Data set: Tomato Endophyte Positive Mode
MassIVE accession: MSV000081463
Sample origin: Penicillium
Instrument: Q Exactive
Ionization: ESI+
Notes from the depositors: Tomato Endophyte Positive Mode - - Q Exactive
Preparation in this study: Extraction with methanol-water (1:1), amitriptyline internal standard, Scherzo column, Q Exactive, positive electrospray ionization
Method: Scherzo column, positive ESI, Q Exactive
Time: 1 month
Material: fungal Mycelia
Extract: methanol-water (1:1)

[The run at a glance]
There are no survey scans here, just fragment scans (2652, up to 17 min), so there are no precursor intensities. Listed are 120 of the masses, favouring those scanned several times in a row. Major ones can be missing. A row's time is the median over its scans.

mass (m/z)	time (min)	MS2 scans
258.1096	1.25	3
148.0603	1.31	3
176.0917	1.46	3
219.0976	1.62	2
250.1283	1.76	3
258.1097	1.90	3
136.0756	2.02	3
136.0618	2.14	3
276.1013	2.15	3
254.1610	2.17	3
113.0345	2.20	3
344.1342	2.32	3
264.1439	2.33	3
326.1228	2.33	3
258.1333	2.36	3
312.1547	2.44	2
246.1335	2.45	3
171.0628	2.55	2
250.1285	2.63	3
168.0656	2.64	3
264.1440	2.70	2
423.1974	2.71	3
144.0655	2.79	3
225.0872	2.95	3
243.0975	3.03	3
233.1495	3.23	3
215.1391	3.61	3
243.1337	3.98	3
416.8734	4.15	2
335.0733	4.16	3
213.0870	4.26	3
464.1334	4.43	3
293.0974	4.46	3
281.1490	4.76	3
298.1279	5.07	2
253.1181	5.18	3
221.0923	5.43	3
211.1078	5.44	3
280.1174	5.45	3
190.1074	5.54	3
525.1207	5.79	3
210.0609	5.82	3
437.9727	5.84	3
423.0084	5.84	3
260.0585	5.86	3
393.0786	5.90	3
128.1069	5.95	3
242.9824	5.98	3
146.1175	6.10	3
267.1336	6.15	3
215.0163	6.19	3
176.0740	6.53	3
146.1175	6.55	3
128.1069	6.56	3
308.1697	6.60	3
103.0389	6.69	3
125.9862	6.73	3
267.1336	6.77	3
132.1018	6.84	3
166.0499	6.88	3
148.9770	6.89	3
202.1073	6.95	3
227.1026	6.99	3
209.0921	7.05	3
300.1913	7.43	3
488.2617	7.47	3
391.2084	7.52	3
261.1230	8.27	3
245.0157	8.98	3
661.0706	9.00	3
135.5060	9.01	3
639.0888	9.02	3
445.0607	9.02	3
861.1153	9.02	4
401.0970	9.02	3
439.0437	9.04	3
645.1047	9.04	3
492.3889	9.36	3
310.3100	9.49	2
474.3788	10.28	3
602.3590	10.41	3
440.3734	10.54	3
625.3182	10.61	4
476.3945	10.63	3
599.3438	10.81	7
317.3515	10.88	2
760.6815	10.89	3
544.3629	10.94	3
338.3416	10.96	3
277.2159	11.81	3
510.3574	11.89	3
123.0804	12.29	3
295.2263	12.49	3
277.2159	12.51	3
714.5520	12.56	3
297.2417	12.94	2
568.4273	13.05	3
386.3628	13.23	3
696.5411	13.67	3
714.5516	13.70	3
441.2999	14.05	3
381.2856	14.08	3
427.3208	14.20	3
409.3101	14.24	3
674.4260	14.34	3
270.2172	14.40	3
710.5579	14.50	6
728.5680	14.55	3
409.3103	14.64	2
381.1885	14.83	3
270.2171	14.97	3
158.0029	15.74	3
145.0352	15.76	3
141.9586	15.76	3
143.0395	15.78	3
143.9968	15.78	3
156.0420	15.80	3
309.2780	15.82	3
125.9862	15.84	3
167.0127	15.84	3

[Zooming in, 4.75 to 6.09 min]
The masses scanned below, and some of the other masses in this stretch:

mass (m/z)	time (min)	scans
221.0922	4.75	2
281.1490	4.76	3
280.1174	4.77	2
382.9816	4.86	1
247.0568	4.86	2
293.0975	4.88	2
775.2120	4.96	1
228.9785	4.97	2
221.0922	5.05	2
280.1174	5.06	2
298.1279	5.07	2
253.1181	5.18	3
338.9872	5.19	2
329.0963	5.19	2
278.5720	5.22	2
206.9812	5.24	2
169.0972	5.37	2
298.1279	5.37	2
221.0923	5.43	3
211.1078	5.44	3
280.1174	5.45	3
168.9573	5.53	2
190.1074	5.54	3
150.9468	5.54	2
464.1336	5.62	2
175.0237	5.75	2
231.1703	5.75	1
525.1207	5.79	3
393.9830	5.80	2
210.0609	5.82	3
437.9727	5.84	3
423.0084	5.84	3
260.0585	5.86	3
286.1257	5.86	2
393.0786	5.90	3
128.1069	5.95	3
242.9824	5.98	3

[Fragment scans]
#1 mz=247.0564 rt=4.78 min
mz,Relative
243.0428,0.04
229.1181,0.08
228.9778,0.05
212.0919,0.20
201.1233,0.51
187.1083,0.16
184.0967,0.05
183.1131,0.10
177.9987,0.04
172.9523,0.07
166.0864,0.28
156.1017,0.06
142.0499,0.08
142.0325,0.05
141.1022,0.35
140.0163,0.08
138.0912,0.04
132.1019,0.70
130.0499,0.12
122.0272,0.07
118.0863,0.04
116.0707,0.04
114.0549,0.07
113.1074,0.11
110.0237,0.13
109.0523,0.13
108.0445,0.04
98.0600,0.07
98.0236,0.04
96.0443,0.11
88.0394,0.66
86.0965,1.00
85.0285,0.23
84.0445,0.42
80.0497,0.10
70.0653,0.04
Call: Small ions: 142.0499 C6H8NO3+, 130.0499 C5H8NO3+, 114.0549 C5H8NO2+, 110.0237 C5H4NO2+, 88.0394 C3H6NO2+, 85.0285 C4H5O2+, 84.0445 C4H6NO+. Ranked ion formulas (unconfirmed): C9H15N2O2S2+, score 0.10.

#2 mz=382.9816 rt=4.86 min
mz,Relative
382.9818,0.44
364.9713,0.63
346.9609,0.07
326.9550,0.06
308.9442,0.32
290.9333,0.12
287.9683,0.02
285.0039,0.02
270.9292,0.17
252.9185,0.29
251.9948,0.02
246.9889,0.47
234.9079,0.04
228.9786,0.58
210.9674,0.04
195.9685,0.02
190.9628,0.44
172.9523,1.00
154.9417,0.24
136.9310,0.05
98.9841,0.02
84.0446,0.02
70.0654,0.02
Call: Likely inorganic or metal-containing ion. (p = 0.80)

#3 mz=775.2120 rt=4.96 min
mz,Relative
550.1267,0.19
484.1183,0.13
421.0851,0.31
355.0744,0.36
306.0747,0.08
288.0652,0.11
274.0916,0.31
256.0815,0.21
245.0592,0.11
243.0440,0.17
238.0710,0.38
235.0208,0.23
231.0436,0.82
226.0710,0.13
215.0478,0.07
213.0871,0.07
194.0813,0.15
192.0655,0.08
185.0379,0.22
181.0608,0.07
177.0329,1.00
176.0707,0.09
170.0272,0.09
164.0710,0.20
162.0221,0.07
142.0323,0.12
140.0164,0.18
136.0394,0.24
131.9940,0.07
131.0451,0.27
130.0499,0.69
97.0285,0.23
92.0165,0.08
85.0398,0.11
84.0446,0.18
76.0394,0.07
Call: Small ions: 130.0499 C5H8NO3+, 97.0285 C5H5O2+, 85.0398 C3H5N2O+, 84.0446 C4H6NO+, 76.0394 C2H6NO2+.

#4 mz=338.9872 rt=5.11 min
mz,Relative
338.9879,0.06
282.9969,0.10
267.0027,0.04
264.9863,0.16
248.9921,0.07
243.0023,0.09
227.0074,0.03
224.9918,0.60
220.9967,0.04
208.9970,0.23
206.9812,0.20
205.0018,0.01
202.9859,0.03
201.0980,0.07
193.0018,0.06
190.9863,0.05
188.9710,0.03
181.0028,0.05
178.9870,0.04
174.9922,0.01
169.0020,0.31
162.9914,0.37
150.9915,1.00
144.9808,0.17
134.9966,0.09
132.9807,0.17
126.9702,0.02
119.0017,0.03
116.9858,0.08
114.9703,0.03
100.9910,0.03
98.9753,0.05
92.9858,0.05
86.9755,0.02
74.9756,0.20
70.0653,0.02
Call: Likely metal adduct ion. (p = 0.92)

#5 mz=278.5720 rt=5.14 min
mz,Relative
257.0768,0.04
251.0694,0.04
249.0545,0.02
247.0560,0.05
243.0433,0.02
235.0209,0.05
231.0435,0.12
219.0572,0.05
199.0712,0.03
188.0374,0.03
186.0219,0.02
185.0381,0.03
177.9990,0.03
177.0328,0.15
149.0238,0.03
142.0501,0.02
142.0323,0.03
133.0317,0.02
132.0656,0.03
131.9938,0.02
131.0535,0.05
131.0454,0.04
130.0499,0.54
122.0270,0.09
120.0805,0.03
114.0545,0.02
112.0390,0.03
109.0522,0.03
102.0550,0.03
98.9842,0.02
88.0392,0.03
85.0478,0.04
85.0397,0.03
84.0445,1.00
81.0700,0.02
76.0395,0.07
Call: Small ions: 76.0395 C2H6NO2+.

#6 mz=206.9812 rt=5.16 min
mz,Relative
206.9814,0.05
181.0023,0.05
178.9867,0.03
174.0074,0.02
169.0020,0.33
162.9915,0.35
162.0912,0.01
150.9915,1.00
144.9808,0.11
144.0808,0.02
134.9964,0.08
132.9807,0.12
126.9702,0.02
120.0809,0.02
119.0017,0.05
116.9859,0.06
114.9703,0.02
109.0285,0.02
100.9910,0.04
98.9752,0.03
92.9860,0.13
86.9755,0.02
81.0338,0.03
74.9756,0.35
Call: Likely calcium adduct ion: CaC4H7O7+. (p = 0.95)

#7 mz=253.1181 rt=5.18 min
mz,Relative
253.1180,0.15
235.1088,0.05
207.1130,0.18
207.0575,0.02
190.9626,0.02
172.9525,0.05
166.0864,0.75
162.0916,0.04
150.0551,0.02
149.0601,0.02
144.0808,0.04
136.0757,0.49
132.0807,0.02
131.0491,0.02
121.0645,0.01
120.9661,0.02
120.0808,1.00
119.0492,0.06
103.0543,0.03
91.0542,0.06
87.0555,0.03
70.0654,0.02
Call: Tentatively Ser-phe, NC(CO)C(=O)NC(Cc1ccccc1)C(=O)O or a related isomer (C12H16N2O4, [M+H]+). (p = 0.63). Likely class: Carboxylic acids and derivatives. This scan alone may not settle the call.
Peaks:
  91.0542 C7H7+
  119.0492 C8H7O+
  120.0808 C8H10N+
  136.0757 C8H10NO+
  166.0864 C9H12NO2+ (loss of C3H5NO2)
  207.1130 C11H15N2O2+ (loss of CH2O2)
  253.1180 precursor

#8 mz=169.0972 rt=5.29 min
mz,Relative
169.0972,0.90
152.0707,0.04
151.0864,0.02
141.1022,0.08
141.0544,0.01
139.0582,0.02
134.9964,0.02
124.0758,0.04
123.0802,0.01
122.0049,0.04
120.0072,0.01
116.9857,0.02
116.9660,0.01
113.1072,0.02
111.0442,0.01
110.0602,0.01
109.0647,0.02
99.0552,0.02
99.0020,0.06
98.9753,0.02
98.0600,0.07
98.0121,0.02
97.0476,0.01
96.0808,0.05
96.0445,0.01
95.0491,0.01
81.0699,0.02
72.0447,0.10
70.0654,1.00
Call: [M+H]+ of C8H12N2O2, probably Cyclo(-Ala-Pro), CC1N=C(O)C2CCCN2C1=O. (p = 0.70).
Peaks:
  70.0654 C4H8N+ pyrrolinium (proline/pyrrolidine immonium)
  72.0447 C3H6NO+ (loss of C5H7NO)
  96.0808 C6H10N+ (loss of C2H3NO2)
  98.0600 C5H8NO+ (loss of C3H5NO)
  141.1022 C7H13N2O+ (loss of CO)
  169.0972 precursor
Structure candidates for C8H12N2O2 [M+H]+, most likely first:
  Cyclo(-Ala-Pro), CC1N=C(O)C2CCCN2C1=O: 70%
  not listed: 30%

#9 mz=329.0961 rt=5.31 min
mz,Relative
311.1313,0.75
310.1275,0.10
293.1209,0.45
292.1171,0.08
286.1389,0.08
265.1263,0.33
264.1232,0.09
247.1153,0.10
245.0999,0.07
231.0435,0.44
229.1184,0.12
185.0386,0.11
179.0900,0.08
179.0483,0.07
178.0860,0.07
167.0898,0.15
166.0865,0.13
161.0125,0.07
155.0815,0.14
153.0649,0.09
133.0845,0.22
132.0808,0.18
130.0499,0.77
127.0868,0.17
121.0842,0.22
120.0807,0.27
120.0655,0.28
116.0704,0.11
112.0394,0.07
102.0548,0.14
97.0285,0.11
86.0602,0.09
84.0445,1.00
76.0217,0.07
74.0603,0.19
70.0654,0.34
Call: Small ions: 155.0815 C7H11N2O2+, 132.0808 C9H10N+, 130.0499 C5H8NO3+, 127.0868 C6H11N2O+, 120.0807 C8H10N+, 120.0655 C4H10NO3+, 116.0704 C5H10NO2+, 112.0394 C5H6NO2+, 102.0548 C4H8NO2+, 97.0285 C5H5O2+, 86.0602 C4H8NO+, 84.0445 C4H6NO+, 74.0603 C3H8NO+, 70.0654 C4H8N+.

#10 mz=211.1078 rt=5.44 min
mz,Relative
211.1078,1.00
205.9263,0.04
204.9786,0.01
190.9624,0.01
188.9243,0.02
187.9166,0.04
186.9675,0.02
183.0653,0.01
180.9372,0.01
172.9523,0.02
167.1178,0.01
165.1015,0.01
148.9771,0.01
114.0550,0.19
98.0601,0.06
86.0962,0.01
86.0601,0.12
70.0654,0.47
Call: Tentatively Cyclic-Pro-hyp, O=C1C2CC(O)CN2C(=O)C2CCCN12 or a related isomer (C10H14N2O3, [M+H]+). (p = 0.54). Likely class: Carboxylic acids and derivatives.
Peaks:
  70.0654 C4H8N+
  86.0601 C4H8NO+
  98.0601 C5H8NO+
  114.0550 C5H8NO2+ (loss of C5H7NO)
  211.1078 precursor

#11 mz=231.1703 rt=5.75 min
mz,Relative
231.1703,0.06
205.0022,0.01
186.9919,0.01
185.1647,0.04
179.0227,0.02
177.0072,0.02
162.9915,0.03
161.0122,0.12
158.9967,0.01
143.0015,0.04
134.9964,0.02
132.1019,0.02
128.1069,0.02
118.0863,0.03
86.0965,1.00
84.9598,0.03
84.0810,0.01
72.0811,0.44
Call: Tentatively H-Ile-Val-OH, CCC(C)C(N)C(=O)NC(C(=O)O)C(C)C or a related isomer (C11H22N2O3, [M+H]+). (p = 0.56).
Peaks:
  72.0811 C4H10N+
  86.0965 C5H12N+
  231.1703 precursor
Structure candidates for C11H22N2O3 [M+H]+, most likely first:
  H-Ile-Val-OH, CCC(C)C(N)C(=O)NC(C(=O)O)C(C)C: 30%
  Leucylvaline, CC(C)CC(N)C(=O)NC(C(=O)O)C(C)C: 6%
  not listed: 64%

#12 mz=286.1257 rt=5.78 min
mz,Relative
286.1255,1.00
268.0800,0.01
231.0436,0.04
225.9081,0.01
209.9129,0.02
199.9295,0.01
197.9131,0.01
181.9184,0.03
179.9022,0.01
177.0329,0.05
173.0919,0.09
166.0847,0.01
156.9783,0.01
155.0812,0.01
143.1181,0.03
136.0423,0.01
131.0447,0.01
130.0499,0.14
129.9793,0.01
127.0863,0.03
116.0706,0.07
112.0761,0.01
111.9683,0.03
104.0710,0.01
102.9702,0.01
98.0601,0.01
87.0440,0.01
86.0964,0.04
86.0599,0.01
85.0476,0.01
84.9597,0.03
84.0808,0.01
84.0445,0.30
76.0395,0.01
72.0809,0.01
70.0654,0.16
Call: Small ions: 143.1181 C7H15N2O+, 130.0499 C5H8NO3+, 116.0706 C5H10NO2+, 86.0964 C5H12N+, 84.0445 C4H6NO+, 70.0654 C4H8N+.

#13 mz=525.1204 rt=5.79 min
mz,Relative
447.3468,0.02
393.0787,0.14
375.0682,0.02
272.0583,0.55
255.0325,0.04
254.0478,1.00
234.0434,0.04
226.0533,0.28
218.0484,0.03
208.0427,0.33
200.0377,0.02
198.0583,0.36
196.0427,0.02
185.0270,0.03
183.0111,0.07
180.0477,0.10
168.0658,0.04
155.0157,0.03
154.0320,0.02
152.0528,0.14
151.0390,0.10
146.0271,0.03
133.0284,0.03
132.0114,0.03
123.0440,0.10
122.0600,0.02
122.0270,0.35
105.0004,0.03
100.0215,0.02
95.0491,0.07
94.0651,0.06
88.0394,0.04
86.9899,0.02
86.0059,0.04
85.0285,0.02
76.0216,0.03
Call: Precursor loses C5H8O4 to 393.0787. Small ions: 123.0440 C7H7O2+, 95.0491 C6H7O+, 94.0651 C6H8N+. Ranked ion formulas (unconfirmed): C19H29N2O11S2+, score 0.25.

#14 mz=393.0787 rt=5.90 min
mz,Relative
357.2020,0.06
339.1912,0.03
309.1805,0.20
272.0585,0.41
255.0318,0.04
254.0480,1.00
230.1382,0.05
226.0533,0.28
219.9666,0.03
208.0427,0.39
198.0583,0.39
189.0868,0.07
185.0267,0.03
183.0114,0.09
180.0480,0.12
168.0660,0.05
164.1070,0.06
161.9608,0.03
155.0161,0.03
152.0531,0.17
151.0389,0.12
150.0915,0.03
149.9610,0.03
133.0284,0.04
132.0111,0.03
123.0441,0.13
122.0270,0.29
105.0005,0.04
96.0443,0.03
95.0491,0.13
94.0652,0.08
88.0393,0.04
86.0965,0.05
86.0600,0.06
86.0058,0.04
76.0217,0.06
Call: Ranked ion formulas (unconfirmed): C14H21N2O7S2+, score 0.54. The first would be C14H20N2O7S2 as [M+H]+. Under C14H21N2O7S2+: assigned product ions: 272.0585 C11H14NO5S+, 255.0318 C11H11O5S+, 254.0480 C11H12NO4S+, 230.1382 C11H20NO4+, 226.0533 C10H12NO3S+, 208.0427 C10H10NO2S+, 198.0583 C9H12NO2S+, 189.0868 C7H13N2O4+, 183.0114 C8H7O3S+, 180.0480 C9H10NOS+, 168.0660 C8H10NO3+, 164.1070 C10H14NO+, 152.0531 C8H10NS+, 151.0389 C8H7O3+, 123.0441 C7H7O2+, 122.0270 C3H8NO2S+, 105.0005 C3H5O2S+, 95.0491 C6H7O+, 94.0652 C6H8N+, 88.0393 C3H6NO2+, 86.0965 C5H12N+, 86.0600 C4H8NO+, 76.0217 C2H6NS+.

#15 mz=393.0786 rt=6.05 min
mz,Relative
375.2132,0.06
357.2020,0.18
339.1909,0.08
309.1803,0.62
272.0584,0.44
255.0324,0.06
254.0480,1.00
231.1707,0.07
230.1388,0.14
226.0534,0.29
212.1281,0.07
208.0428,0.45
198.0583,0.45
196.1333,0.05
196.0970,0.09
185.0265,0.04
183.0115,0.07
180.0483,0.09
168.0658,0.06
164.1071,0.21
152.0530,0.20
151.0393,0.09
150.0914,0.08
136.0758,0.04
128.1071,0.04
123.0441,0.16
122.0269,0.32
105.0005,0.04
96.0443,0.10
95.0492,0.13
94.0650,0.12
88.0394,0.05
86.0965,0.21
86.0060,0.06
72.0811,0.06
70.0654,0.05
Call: Small ions: 168.0658 C8H10NO3+, 164.1071 C10H14NO+, 150.0914 C9H12NO+, 123.0441 C7H7O2+, 96.0443 C5H6NO+, 95.0492 C6H7O+, 94.0650 C6H8N+, 88.0394 C3H6NO2+, 86.0965 C5H12N+, 72.0811 C4H10N+.

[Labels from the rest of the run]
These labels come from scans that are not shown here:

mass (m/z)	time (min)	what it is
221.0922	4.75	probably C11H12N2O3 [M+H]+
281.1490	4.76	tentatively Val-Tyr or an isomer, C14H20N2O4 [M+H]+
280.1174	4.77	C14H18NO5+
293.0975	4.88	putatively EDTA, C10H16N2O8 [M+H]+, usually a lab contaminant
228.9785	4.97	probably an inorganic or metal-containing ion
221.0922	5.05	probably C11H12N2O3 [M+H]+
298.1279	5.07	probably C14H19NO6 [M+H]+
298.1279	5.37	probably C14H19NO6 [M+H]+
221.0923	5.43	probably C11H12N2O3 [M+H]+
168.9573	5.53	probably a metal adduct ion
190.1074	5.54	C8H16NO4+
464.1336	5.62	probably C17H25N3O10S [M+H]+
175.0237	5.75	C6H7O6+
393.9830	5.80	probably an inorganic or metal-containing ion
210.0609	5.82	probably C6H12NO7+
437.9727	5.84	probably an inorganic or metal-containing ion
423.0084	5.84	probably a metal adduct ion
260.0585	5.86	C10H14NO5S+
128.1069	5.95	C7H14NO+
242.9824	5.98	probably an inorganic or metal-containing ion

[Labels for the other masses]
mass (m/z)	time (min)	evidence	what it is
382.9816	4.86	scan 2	probably an inorganic or metal-containing ion
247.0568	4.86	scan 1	not assigned
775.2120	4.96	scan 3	not assigned
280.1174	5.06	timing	probably [M+H-H2O]+ of the molecule that gives 298.1279 (C14H19NO6)
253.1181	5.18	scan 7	tentatively Ser-phe or an isomer, C12H16N2O4 [M+H]+
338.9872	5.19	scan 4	probably a metal adduct ion
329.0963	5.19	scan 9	not assigned
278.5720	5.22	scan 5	not assigned
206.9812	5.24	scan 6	probably a calcium adduct ion
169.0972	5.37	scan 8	likely Cyclo(-Ala-Pro), C8H12N2O2 [M+H]+
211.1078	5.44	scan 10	tentatively Cyclic-Pro-hyp or an isomer, C10H14N2O3 [M+H]+
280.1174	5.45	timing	probably [M+H-H2O]+ of the molecule that gives 298.1279 (C14H19NO6)
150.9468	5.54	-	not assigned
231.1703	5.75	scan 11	tentatively H-Ile-Val-OH or an isomer, C11H22N2O3 [M+H]+
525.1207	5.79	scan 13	not assigned
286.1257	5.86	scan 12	not assigned
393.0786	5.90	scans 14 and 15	not assigned

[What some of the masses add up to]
- At 5.07 min, 2 masses probably come from one molecule, C14H19NO6: 298.1279 [M+H]+ and 280.1174 [M+H-H2O]+.
- At 5.37 min, 2 masses probably come from one molecule, C14H19NO6: 298.1279 [M+H]+ and 280.1174 [M+H-H2O]+.